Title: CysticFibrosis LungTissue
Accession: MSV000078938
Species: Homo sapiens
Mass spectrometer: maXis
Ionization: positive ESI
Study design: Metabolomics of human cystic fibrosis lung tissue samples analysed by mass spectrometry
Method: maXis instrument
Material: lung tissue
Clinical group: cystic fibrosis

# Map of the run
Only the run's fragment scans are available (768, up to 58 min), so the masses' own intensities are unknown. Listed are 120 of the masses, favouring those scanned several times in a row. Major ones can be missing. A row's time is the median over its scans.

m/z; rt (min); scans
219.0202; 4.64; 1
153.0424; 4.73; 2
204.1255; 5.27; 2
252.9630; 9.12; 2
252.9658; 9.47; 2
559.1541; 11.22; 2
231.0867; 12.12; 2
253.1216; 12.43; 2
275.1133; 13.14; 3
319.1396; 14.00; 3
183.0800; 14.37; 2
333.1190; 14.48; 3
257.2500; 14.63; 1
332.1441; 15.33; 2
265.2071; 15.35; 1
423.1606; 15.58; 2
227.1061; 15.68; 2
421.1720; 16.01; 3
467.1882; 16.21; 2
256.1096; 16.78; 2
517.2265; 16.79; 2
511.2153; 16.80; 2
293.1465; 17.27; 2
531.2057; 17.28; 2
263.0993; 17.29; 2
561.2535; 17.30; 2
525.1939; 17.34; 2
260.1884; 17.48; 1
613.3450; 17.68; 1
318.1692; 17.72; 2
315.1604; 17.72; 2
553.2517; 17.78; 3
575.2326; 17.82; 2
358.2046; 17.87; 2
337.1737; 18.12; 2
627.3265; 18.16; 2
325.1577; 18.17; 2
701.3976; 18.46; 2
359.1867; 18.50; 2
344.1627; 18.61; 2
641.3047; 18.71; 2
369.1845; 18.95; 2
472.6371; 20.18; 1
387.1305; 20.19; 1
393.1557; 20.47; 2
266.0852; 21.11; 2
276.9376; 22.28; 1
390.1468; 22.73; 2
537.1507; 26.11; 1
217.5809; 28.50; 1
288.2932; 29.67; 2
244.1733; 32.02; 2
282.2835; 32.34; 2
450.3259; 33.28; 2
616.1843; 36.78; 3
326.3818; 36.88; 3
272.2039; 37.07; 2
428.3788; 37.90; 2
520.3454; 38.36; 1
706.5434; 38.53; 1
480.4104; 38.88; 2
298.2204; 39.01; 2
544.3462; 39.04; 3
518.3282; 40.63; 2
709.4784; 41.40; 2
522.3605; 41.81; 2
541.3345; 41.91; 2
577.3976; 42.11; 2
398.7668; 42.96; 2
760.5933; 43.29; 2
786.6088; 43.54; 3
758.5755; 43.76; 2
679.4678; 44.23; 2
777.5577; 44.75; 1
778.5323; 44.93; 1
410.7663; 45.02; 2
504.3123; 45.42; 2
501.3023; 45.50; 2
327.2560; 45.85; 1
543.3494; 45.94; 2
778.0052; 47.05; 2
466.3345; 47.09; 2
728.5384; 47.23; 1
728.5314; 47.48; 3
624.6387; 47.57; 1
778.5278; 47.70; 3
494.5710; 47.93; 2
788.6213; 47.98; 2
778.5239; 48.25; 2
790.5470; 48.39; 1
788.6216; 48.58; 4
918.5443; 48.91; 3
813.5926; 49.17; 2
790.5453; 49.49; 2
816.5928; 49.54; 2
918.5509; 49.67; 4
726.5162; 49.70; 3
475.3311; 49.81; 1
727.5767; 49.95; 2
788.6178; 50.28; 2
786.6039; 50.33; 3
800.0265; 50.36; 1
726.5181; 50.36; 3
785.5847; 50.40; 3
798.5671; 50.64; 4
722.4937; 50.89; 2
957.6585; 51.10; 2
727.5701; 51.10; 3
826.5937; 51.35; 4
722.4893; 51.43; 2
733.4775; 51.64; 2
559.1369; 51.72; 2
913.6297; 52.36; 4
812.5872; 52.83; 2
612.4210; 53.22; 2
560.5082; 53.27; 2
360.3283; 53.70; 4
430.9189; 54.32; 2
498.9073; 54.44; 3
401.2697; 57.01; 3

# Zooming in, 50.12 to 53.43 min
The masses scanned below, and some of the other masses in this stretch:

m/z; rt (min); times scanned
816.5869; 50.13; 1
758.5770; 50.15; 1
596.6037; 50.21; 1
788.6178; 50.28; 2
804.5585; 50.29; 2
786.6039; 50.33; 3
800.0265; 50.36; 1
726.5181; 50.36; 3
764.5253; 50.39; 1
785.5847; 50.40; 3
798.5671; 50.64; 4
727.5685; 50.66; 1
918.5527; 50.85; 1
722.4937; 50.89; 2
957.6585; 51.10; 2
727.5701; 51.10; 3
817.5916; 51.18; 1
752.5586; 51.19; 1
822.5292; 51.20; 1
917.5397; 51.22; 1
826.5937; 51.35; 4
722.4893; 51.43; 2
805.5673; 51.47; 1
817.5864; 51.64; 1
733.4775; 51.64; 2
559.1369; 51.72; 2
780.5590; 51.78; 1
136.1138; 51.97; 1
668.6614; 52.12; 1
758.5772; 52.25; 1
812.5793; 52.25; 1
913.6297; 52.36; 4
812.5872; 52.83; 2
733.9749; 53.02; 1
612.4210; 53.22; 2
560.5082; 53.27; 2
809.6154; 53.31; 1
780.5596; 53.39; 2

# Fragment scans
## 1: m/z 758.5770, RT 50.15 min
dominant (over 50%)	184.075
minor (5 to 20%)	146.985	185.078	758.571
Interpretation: Tentatively the lipid PC 34:2 (C42H80NO8P, [M+H]+). Confidence 0.53.
Peak assignments:
146.985 C4H4O4P+
758.571 C42H81NO8P+ precursor

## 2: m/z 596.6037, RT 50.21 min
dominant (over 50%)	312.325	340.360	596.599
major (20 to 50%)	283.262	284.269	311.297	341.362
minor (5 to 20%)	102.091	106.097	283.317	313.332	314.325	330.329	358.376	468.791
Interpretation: Composition C38H78NO3+; not identified further. Confidence 1.00. Class: Fatty Acyls.
Peak assignments:
283.262 C18H35O2+
311.297 C20H39O2+
312.325 C20H42NO+
340.360 C22H46NO+
596.599 C38H78NO3+ precursor

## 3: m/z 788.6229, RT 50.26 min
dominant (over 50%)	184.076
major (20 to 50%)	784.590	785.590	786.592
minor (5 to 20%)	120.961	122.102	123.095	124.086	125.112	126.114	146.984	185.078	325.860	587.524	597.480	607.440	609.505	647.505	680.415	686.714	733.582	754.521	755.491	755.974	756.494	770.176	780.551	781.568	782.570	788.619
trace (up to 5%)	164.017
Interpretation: Tentatively the lipid PC 36:1 (C44H86NO8P, [M+H]+). Confidence 0.58.
Peak assignments:
146.984 C4H4O4P+
607.440 C32H64O8P+
647.505 C36H72O7P+
733.582 C41H82O8P+ loss of C3H5N
788.619 C44H87NO8P+ precursor

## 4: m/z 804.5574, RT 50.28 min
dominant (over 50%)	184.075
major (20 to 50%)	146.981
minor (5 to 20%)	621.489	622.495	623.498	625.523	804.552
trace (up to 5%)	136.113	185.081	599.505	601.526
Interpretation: Likely the lipid PC 38:7 (C46H78NO8P, [M+H]+). Confidence 0.89.
Peak assignments:
136.113 C9H14N+
599.505 C39H67O4+
804.552 C46H79NO8P+ precursor

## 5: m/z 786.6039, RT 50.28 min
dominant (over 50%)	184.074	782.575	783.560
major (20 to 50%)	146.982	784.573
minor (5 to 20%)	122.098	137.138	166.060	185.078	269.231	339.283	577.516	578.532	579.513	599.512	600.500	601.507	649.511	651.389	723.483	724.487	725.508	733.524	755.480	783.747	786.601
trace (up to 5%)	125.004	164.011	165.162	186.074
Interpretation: Composition C44H85NO8P+; not identified further.

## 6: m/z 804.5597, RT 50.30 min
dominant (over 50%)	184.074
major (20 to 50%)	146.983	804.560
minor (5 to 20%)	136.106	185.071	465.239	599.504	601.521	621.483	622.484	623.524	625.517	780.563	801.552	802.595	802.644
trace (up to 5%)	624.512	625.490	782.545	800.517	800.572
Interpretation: Ion C46H79NO8P+, likely [M+H]+ of C46H78NO8P; structure open. Confidence 0.81. Class: Glycerophospholipids.
Peak assignments:
146.983 C4H4O4P+
465.239 C25H38O6P+
599.504 C39H67O4+
601.521 C39H69O4+
804.560 C46H79NO8P+ precursor

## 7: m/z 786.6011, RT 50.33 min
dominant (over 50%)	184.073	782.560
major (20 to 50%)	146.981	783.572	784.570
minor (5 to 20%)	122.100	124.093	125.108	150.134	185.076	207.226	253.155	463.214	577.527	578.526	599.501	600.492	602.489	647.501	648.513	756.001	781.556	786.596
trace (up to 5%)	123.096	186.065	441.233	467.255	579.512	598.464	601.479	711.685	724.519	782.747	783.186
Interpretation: Tentative composition C44H85NO8P+.

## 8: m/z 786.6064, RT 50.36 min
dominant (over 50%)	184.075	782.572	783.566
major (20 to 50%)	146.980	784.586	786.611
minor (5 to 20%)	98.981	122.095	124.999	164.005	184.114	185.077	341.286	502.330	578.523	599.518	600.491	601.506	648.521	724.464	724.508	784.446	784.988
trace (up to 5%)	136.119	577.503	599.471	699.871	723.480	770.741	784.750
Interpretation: Tentative composition C44H85NO8P+.

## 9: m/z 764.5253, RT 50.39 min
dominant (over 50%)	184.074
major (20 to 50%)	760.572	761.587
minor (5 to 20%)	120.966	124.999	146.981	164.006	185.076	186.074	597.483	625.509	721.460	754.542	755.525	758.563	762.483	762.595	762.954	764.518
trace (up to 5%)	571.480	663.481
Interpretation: Tentative composition C43H75NO8P+. Confidence 0.75. Class: Glycerophospholipids.
Peak assignments:
124.999 C2H6O4P+
186.074 C8H12NO4+
764.518 C43H75NO8P+ precursor

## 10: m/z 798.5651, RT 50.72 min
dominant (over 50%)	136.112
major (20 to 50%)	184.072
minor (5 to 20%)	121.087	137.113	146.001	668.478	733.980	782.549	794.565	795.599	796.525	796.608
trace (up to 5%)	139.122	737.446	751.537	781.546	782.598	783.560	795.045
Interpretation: Tentatively the lipid PC 36:4;O (C44H80NO9P, [M+H]+). Confidence 0.58.
Peak assignments:
121.087 C5H13O3+
136.112 C9H14N+
146.001 C4H5NO3P+
184.072 C5H15NO4P+
751.537 C43H76O8P+ loss of CH5NO
781.546 C44H78O9P+ loss of NH3

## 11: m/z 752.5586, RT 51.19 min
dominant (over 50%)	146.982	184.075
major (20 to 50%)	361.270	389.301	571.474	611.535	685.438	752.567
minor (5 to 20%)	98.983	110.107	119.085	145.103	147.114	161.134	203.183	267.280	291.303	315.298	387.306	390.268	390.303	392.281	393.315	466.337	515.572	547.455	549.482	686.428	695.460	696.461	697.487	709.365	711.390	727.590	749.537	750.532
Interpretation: Tentative composition C43H79NO7P+. Confidence 0.64. Class: Glycerophospholipids.
Peak assignments:
98.983 H4O4P+
119.085 C9H11+
145.103 C11H13+
161.134 C12H17+
291.303 C21H39+
361.270 C23H37O3+
392.281 C23H38NO4+
571.474 C37H63O4+
752.567 C43H79NO7P+ precursor

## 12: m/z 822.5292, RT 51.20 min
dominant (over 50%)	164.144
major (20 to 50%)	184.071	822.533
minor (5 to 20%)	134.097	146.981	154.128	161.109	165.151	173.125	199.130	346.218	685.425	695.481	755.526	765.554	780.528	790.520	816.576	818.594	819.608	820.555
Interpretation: Tentative composition C45H77NO10P+. Confidence 0.53.
Peak assignments:
134.097 C9H12N+
164.144 C11H18N+
755.526 C42H76O9P+ loss of C3HNO
822.533 C45H77NO10P+ precursor

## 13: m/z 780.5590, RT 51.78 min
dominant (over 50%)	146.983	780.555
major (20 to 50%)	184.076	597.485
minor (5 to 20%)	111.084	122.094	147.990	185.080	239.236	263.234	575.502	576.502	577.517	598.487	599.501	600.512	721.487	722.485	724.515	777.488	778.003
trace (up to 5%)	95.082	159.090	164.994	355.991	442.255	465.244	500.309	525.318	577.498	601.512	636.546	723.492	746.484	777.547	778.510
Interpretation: Ion C44H79NO8P+, likely [M+H]+ of C44H78NO8P; structure open. Confidence 0.75. Class: Glycerophospholipids.
Peak assignments:
146.983 C4H4O4P+
164.994 C4H6O5P+
184.076 C12H10NO+
239.236 C16H31O+
442.255 C19H41NO8P+
500.309 C26H47NO6P+
576.502 C36H66NO4+
721.487 C41H70O8P+ loss of C3H9N
723.492 C41H72O8P+ loss of C3H7N
780.555 C44H79NO8P+ precursor

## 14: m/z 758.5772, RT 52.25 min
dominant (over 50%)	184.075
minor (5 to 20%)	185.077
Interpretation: Tentatively the lipid PC 34:2 (C42H80NO8P, [M+H]+). Confidence 0.54.

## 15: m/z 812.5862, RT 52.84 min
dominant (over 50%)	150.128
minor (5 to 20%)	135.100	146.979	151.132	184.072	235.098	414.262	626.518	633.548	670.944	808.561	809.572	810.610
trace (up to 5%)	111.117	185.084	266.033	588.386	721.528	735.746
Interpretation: Tentative composition C45H83NO9P+. A better scan would help confirm this. Confidence 0.59.
Peak assignments:
111.117 C8H15+
135.100 C6H15O3+
150.128 C10H16N+
184.072 C5H15NO4P+
235.098 C13H15O4+

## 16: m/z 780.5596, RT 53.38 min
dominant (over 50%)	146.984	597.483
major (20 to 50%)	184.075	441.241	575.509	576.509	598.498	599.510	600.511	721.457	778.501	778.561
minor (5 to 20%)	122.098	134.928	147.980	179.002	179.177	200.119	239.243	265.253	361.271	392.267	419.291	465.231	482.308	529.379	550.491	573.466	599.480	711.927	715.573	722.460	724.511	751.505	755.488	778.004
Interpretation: Tentatively the lipid PC 36:5 (C44H78NO8P, [M+H]+). Confidence 0.65.
Peak assignments:
122.098 C8H12N+
146.984 C4H4O4P+
147.980 C3H3NO4P+
265.253 C18H33O+
361.271 C23H37O3+
441.241 C23H38O6P+
550.491 C31H69NO4P+
573.466 C33H66O5P+
575.509 C37H67O4+

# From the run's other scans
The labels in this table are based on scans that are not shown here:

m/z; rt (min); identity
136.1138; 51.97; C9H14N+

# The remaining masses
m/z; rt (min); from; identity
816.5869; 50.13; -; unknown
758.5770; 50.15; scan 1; tentatively PC 34:2, C42H80NO8P [M+H]+
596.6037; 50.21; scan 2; C38H78NO3+
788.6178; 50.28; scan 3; tentatively PC 36:1, C44H86NO8P [M+H]+
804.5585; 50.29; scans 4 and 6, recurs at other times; likely PC 38:7, C46H78NO8P [M+H]+ (perhaps background, or a peak's tail)
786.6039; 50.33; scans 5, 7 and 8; probably C44H85NO8P+
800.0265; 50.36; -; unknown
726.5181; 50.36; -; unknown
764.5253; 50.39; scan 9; tentatively C43H75NO8P+
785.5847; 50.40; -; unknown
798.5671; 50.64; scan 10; tentatively PC 36:4;O, C44H80NO9P [M+H]+
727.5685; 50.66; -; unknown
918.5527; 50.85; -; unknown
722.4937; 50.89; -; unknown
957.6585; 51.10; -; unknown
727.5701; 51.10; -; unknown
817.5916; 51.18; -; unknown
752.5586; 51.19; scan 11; tentatively C43H79NO7P+
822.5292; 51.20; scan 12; tentatively C45H77NO10P+
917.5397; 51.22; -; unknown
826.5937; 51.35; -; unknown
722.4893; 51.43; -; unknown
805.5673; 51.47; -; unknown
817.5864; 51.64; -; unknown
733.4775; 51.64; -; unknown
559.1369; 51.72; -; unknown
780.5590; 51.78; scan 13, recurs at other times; probably C44H78NO8P [M+H]+ (perhaps background, or a peak's tail)
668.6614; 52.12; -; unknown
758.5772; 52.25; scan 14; tentatively PC 34:2, C42H80NO8P [M+H]+
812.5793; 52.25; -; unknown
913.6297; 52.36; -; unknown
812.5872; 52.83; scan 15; tentatively C45H83NO9P+
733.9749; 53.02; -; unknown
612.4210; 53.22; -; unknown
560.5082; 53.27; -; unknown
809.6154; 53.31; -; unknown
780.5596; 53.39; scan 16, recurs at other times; tentatively PC 36:5, C44H78NO8P [M+H]+ (perhaps background, or a peak's tail)